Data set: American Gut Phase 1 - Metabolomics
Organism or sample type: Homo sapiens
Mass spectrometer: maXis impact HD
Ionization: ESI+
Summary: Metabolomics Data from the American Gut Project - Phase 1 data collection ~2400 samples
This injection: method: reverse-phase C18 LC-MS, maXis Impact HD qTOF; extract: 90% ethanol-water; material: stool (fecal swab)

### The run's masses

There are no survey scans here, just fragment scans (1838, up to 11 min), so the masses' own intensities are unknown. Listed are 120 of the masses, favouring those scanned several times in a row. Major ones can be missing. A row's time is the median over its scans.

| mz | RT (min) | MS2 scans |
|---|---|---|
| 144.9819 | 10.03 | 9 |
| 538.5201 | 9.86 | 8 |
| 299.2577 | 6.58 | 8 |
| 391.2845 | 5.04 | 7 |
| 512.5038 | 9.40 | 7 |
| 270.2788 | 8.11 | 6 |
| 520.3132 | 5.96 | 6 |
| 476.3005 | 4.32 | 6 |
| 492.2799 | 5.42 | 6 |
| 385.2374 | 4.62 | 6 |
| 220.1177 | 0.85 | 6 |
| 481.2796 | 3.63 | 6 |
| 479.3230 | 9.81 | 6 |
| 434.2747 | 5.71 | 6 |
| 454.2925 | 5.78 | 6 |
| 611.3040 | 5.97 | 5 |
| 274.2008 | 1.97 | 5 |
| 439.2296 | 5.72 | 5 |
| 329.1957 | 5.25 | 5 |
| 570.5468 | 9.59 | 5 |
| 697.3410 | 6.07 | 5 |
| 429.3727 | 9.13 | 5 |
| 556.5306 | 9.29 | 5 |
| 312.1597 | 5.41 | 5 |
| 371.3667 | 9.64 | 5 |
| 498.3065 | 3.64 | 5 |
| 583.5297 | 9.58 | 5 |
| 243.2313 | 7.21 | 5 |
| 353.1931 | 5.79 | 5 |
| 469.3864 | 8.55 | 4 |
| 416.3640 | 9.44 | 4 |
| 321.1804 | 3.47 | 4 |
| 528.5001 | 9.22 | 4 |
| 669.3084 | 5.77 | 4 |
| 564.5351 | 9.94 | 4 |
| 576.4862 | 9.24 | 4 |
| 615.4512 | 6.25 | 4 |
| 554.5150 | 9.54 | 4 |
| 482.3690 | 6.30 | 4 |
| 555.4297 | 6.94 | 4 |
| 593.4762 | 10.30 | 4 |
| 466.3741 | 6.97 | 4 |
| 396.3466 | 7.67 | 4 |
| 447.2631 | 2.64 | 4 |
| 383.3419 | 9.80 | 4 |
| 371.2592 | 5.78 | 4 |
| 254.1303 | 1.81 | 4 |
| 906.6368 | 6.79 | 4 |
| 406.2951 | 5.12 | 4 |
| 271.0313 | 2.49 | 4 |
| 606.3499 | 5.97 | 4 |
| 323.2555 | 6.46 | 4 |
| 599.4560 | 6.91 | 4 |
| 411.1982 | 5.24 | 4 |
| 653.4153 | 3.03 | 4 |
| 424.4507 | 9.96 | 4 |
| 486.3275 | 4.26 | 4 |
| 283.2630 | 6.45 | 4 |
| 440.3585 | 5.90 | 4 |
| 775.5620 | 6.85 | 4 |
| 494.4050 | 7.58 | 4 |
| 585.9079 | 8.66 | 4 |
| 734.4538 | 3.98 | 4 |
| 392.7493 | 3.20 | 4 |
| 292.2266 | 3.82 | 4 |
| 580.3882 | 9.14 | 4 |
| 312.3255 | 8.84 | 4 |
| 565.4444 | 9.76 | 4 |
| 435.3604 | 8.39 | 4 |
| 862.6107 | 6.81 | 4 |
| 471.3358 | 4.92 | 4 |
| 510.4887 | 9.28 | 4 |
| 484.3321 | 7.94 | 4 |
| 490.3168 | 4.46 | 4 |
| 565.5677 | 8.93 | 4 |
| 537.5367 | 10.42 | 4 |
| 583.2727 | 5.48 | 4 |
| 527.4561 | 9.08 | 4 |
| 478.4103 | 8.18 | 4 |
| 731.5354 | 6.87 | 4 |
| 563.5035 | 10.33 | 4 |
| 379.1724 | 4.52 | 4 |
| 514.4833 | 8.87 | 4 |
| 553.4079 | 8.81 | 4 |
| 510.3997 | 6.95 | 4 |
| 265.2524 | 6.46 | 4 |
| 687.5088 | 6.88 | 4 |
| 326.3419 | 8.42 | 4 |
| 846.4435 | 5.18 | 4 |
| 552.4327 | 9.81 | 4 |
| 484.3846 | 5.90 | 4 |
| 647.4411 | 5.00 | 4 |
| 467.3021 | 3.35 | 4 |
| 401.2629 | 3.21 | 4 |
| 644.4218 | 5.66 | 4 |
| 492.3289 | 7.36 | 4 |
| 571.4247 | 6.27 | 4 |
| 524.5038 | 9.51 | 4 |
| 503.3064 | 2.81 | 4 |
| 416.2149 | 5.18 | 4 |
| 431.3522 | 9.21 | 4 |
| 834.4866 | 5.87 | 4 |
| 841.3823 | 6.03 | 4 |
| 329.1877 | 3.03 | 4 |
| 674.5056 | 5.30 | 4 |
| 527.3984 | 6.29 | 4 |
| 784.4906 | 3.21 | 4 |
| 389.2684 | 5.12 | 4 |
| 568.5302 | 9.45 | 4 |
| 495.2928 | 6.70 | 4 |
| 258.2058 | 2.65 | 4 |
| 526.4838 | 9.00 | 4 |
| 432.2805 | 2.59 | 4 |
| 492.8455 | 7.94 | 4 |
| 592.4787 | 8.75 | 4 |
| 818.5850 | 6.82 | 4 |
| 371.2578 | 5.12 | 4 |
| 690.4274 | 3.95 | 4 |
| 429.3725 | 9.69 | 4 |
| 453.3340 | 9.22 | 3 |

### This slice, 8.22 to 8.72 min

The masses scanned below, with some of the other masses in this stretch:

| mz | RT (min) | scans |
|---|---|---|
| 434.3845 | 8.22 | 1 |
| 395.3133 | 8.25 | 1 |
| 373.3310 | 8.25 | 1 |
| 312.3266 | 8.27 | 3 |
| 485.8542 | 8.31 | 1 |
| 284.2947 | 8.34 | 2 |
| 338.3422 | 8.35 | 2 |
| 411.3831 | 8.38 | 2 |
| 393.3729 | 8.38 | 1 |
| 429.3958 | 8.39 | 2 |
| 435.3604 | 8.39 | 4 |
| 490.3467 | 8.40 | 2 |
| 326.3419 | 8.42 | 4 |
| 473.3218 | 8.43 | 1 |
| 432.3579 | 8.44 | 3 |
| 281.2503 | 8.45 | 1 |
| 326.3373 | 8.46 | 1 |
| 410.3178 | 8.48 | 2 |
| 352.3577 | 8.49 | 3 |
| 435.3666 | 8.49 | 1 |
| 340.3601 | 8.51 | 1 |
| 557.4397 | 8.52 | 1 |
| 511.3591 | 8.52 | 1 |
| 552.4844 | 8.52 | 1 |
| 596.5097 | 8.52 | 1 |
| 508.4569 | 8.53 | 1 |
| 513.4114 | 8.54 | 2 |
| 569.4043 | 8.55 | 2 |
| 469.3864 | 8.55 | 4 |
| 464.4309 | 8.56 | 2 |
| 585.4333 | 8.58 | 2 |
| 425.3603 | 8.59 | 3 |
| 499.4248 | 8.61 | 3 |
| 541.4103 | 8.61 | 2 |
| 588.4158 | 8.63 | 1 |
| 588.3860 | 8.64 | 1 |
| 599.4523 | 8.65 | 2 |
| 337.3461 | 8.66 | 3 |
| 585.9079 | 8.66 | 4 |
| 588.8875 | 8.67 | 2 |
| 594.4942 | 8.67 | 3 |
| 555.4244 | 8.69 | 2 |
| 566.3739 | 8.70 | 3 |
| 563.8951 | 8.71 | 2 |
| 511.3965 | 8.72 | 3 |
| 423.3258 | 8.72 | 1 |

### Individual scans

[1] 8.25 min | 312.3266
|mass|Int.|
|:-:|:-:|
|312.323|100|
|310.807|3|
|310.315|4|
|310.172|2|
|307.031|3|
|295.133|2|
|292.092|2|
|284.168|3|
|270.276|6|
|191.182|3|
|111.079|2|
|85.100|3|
Ion formula probably C20H42NO+. A better scan would help confirm this.

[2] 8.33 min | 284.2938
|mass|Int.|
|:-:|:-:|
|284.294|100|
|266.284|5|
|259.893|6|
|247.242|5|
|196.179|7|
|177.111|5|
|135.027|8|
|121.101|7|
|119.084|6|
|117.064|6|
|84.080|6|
Ion formula probably C18H38NO+.

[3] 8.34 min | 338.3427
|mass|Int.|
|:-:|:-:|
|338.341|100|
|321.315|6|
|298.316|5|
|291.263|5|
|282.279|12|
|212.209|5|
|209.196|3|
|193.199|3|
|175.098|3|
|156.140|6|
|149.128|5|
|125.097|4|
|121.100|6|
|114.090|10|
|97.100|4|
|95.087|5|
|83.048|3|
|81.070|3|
Ion formula probably C22H44NO+.

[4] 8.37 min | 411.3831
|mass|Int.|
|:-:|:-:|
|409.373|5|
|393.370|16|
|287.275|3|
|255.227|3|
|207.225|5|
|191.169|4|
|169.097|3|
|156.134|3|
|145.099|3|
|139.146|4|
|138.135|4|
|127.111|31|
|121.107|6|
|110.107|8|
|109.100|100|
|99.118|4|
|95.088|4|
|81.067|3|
Ion formula probably C26H51O3+. A better scan would help confirm this.
Peaks:
  393.370 C26H49O2+ (H2O lost)
  127.111 C8H15O+
  109.100 C8H13+

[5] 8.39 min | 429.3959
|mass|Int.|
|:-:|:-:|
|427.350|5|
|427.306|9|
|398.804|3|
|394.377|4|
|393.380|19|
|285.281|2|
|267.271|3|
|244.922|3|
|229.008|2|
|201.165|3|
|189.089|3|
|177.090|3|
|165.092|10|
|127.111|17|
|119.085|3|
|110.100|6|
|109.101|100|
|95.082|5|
The ion is C26H53O4+. A better scan would help confirm this.
Peaks:
  127.111 C8H15O+
  109.101 C8H13+

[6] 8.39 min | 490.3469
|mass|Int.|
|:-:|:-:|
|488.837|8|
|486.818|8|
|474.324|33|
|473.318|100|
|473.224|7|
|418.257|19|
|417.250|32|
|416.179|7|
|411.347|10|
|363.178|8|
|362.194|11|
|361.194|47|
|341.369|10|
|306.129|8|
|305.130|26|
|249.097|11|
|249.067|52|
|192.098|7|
Neutral losses: NH3 to 473.318. No formula scored well. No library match.

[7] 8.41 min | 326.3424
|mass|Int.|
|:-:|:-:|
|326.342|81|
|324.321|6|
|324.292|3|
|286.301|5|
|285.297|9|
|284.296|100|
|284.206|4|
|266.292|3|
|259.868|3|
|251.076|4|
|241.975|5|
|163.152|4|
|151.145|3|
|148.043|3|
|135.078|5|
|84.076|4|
The ion is C21H44NO+. A better scan would help confirm this.

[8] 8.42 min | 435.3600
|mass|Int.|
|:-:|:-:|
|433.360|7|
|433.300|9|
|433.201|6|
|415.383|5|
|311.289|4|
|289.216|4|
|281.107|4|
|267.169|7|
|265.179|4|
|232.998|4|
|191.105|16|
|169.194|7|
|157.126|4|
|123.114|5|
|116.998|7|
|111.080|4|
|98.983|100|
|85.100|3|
[M+H]+ of C24H51O4P; a weak lead is Tris(2-ethylhexyl)phosphate, CCCCC(CC)COP(=O)(OCC(CC)CCCC)OCC(CC)CCCC or something close to it.
Peaks:
  169.194 C12H25+
  98.983 H4O4P+
Ranked candidates for C24H51O4P [M+H]+:
  Tris(2-ethylhexyl)phosphate, CCCCC(CC)COP(=O)(OCC(CC)CCCC)OCC(CC)CCCC, p=34%
  didodecyl hydrogen phosphate, CCCCCCCCCCCCOP(=O)(O)OCCCCCCCCCCCC, p=9%
  trioctyl phosphate, CCCCCCCCOP(=O)(OCCCCCCCC)OCCCCCCCC, p=5%
  other, p=52%

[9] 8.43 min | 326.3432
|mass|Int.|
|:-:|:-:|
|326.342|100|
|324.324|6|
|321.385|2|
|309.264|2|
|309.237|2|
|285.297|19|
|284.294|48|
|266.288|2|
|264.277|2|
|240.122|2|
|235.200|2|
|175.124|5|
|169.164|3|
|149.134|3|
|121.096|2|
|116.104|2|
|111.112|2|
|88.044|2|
Ion formula probably C21H44NO+.
Peaks:
  326.342 C21H44NO+ precursor
  284.294 C18H38NO+ (C3H6 lost)
Ranked candidates for C21H43NO [M+H]+:
  N-propyloctadecanamide, CCCCCCCCCCCCCCCCCC(=O)NCCC, p=12%
  other, p=88%

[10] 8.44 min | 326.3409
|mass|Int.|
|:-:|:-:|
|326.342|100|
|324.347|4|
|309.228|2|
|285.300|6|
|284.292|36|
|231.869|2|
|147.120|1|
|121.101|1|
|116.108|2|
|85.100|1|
Ion C21H44NO+, likely [M+H]+ of C21H43NO; structure open. Likely class: Fatty Acyls.
Peaks:
  326.342 C21H44NO+ precursor
  284.292 C18H38NO+ (C3H6 lost)
Ranked candidates for C21H43NO [M+H]+:
  N-propan-2-yloctadecanamide, CCCCCCCCCCCCCCCCCC(=O)NC(C)C, p=43%
  other, p=57%

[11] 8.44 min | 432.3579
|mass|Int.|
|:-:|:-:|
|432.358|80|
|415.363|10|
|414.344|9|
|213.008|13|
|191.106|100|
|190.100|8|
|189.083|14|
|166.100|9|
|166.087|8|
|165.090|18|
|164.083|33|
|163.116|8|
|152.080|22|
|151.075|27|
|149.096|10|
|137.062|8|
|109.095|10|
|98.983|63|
Low-mass fragments fit 149.096 C10H13O+. No formula scored well. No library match.

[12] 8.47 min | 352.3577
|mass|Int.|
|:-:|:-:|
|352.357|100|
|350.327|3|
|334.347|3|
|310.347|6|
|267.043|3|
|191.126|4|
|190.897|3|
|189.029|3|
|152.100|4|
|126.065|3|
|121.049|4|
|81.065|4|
Ion formula probably C23H46NO+.

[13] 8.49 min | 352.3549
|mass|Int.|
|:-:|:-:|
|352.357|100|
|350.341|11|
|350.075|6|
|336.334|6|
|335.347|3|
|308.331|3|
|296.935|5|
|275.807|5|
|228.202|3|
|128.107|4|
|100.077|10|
Ion formula probably C23H46NO+. A better scan would help confirm this.

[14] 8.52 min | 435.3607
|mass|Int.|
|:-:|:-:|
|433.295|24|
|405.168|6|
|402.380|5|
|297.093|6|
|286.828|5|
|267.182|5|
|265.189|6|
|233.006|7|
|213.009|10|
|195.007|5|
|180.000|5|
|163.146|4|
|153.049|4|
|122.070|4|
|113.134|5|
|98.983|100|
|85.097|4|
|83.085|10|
Tentatively Tris(2-ethylhexyl)phosphate, CCCCC(CC)COP(=O)(OCC(CC)CCCC)OCC(CC)CCCC (C24H51O4P, [M+H]+). Likely class: Organic phosphoric acids and derivatives.
Peaks:
  98.983 H4O4P+
  83.085 C6H11+
Ranked candidates for C24H51O4P [M+H]+:
  Tris(2-ethylhexyl)phosphate, CCCCC(CC)COP(=O)(OCC(CC)CCCC)OCC(CC)CCCC, p=62%
  dodecyl dihexyl phosphate, CCCCCCCCCCCCOP(=O)(OCCCCCC)OCCCCCC, p=8%
  trioctyl phosphate, CCCCCCCCOP(=O)(OCCCCCCCC)OCCCCCCCC, p=6%
  didodecyl hydrogen phosphate, CCCCCCCCCCCCOP(=O)(O)OCCCCCCCCCCCC, p=3%
  other, p=21%

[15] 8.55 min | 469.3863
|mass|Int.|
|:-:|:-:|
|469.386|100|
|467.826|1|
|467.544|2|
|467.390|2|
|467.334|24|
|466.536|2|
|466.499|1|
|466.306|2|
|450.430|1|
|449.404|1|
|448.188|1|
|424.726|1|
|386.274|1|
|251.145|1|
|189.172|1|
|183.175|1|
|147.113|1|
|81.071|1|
Ion formula probably C26H54NaO5+. This ion alone may not settle the call.

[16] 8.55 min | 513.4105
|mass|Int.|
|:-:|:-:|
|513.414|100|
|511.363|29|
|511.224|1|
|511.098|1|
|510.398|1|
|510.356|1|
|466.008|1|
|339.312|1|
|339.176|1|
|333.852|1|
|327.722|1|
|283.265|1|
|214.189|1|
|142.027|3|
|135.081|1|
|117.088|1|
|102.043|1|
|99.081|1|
Ion formula probably C28H58NaO6+. This ion alone may not settle the call.

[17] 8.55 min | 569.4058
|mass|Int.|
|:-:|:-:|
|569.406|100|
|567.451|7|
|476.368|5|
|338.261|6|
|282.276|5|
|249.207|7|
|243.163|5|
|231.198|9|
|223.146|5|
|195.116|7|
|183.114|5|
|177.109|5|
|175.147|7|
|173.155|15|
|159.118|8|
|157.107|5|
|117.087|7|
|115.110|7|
Low-mass fragments fit 157.107 C6H13N4O+. No formula scored well. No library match.

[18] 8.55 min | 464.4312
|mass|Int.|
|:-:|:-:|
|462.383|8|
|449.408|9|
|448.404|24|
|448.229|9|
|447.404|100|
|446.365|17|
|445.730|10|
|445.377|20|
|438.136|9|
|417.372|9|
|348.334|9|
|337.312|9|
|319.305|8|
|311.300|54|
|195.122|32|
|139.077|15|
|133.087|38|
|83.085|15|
Ion C26H58NO5+, likely [M+NH4]+ of C26H54O5; structure open.

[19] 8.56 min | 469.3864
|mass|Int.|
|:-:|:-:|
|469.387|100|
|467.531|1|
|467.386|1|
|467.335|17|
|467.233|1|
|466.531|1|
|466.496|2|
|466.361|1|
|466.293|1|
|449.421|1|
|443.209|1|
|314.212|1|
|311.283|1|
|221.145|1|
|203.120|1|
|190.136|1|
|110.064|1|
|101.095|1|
Appears at about the same time as scan 18, and the two masses fit one molecule, C26H54O5, as [M+NH4]+ there and [M+Na]+ here. That would make the ion C26H54NaO5+.

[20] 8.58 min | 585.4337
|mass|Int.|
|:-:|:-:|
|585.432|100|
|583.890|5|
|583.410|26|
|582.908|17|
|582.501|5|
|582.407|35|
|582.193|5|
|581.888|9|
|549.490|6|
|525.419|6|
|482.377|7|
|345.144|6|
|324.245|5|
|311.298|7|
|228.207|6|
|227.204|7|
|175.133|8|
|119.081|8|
Ion formula probably C31H62NaO8+. A better scan would help confirm this.

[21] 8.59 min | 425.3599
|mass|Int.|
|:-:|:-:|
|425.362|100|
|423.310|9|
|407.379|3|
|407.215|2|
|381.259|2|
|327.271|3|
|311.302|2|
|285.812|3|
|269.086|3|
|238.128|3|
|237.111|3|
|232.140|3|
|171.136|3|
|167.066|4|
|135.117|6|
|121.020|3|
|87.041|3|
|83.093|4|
Ion formula probably C26H49O4+. A better scan would help confirm this.

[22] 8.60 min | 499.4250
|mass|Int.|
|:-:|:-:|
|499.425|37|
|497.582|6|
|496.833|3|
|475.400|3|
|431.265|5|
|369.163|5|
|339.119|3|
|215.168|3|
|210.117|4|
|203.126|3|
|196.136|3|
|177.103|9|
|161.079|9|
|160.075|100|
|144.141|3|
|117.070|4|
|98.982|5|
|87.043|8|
[M+H]+ of C32H54N2O2; probably N-behenoyl-5-hydroxytryptamide, CCCCCCCCCCCCCCCCCCCCCC(=O)NCCc1c[nH]c2ccc(O)cc12 or a near isomer.
Peaks:
  499.425 C32H55N2O2+ precursor
  160.075 C10H10NO+
  117.070 C9H9+
  87.043 C4H7O2+
Ranked candidates for C32H54N2O2 [M+H]+:
  N-behenoyl-5-hydroxytryptamide, CCCCCCCCCCCCCCCCCCCCCC(=O)NCCc1c[nH]c2ccc(O)cc12, p=43%
  CCCCCCCCCCCCCCCCCCCCCC(=O)NCCc1c[nH]c2cc(O)ccc12 (in silico), p=3%
  other, p=54%

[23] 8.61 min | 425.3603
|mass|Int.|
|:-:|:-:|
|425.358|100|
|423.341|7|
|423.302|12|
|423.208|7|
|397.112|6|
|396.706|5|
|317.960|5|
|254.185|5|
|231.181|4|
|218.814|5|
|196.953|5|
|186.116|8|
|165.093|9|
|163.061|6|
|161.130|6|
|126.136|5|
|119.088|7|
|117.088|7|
Ion formula probably C26H49O4+. A better scan would help confirm this.

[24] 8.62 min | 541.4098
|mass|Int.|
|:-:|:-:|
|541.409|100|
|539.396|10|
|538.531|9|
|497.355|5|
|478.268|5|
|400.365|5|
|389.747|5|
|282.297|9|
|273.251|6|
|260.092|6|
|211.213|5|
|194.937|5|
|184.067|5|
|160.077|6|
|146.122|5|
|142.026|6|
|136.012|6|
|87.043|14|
Low-mass fragments fit 87.043 C4H7O2+. No formula scored well. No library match.

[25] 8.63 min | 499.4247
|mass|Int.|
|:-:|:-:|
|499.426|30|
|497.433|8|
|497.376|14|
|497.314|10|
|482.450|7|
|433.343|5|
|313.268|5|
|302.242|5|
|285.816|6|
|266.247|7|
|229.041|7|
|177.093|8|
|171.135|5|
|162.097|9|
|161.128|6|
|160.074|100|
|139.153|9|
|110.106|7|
[M+H]+ of C32H54N2O2; a weak lead is N-behenoyl-5-hydroxytryptamide, CCCCCCCCCCCCCCCCCCCCCC(=O)NCCc1c[nH]c2ccc(O)cc12 or something close to it.
Peaks:
  499.426 C32H55N2O2+ precursor
  266.247 C17H32NO+
  161.128 C7H17N2O2+
  160.074 C10H10NO+
Ranked candidates for C32H54N2O2 [M+H]+:
  N-behenoyl-5-hydroxytryptamide, CCCCCCCCCCCCCCCCCCCCCC(=O)NCCc1c[nH]c2ccc(O)cc12, p=41%
  other, p=59%

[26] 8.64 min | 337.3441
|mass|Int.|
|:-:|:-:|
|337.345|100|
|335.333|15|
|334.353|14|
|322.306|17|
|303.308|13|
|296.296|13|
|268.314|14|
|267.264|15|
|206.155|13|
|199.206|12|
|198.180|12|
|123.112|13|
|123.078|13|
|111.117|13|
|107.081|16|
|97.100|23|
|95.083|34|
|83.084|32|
Ion formula probably C23H45O+. A better scan would help confirm this.

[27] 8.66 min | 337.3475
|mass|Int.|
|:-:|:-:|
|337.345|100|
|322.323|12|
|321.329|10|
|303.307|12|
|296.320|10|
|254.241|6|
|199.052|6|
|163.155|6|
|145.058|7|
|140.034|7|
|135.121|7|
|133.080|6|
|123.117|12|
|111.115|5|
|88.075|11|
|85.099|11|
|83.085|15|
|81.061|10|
Ion formula probably C23H45O+. A better scan would help confirm this.

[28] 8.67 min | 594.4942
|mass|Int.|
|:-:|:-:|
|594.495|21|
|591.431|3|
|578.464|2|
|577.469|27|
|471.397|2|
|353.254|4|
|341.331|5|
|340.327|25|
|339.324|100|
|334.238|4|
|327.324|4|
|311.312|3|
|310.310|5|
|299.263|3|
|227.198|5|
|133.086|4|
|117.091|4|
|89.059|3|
Ion C32H68NO8+, likely [M+NH4]+ of C32H64O8; structure open. Much of the strong signal is not assigned to this ion.

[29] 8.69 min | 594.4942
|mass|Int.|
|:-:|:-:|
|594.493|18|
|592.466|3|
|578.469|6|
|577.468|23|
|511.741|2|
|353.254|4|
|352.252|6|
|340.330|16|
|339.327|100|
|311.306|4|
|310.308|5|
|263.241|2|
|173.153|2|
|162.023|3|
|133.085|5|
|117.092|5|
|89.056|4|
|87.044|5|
Ion C32H68NO8+, likely [M+NH4]+ of C32H64O8; structure open. Much of the strong signal is not assigned to this ion.

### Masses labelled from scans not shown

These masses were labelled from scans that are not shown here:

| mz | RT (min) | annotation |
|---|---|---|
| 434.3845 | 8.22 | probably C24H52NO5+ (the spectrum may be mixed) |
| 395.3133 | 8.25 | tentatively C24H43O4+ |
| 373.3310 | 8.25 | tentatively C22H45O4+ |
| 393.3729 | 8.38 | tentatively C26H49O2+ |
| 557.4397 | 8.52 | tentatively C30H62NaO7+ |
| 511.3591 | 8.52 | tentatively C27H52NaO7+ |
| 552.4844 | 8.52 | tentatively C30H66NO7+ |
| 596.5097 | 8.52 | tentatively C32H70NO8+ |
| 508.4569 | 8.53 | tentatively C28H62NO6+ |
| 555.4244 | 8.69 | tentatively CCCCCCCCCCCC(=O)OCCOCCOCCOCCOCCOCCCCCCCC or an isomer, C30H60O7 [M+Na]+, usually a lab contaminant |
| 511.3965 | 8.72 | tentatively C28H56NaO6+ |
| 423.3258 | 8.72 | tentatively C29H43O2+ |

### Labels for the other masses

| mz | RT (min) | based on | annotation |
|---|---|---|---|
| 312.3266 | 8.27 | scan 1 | tentatively C20H42NO+ |
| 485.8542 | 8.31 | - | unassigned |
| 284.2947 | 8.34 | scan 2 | tentatively C18H38NO+ |
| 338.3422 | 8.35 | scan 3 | tentatively C22H44NO+ |
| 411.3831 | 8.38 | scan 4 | tentatively C26H51O3+ |
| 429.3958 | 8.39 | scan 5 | probably C26H53O4+ |
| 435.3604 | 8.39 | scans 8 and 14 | tentatively Tris(2-ethylhexyl)phosphate or an isomer, C24H51O4P [M+H]+, usually a lab contaminant |
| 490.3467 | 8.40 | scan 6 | unassigned |
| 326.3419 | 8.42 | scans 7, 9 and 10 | probably C21H43NO [M+H]+ |
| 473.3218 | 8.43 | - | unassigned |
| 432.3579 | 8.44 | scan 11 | unassigned |
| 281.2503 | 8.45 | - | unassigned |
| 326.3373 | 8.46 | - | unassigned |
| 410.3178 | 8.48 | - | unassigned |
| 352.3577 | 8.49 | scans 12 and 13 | tentatively C23H46NO+ |
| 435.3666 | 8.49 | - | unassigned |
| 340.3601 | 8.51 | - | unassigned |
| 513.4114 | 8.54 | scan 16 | tentatively C28H58NaO6+ |
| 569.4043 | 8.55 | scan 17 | unassigned |
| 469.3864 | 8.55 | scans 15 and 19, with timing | probably [M+Na]+ of the molecule that gives 464.4309 (C26H54O5) |
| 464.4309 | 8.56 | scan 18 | probably C26H54O5 [M+NH4]+ |
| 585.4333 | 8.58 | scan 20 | tentatively C31H62NaO8+ |
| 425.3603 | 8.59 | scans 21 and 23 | tentatively C26H49O4+ |
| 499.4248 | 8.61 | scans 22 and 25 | likely N-behenoyl-5-hydroxytryptamide or an isomer, C32H54N2O2 [M+H]+ |
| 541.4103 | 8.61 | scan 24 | unassigned |
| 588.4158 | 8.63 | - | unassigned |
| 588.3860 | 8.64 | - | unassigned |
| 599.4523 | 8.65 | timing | probably [M+Na]+ of the molecule that gives 594.4942 (C32H64O8) |
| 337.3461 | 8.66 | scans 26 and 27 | tentatively C23H45O+ |
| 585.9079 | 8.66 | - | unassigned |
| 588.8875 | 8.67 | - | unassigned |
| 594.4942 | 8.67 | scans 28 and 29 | probably C32H64O8 [M+NH4]+ (the spectrum may be mixed) |
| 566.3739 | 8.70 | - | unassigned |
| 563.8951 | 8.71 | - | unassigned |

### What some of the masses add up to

- At 8.56 min, 2 masses probably come from one molecule, C26H54O5: 464.4309 [M+NH4]+ and 469.3864 [M+Na]+.
- At 8.67 min, 2 masses probably come from one molecule, C32H64O8: 594.4942 [M+NH4]+ and 599.4523 [M+Na]+.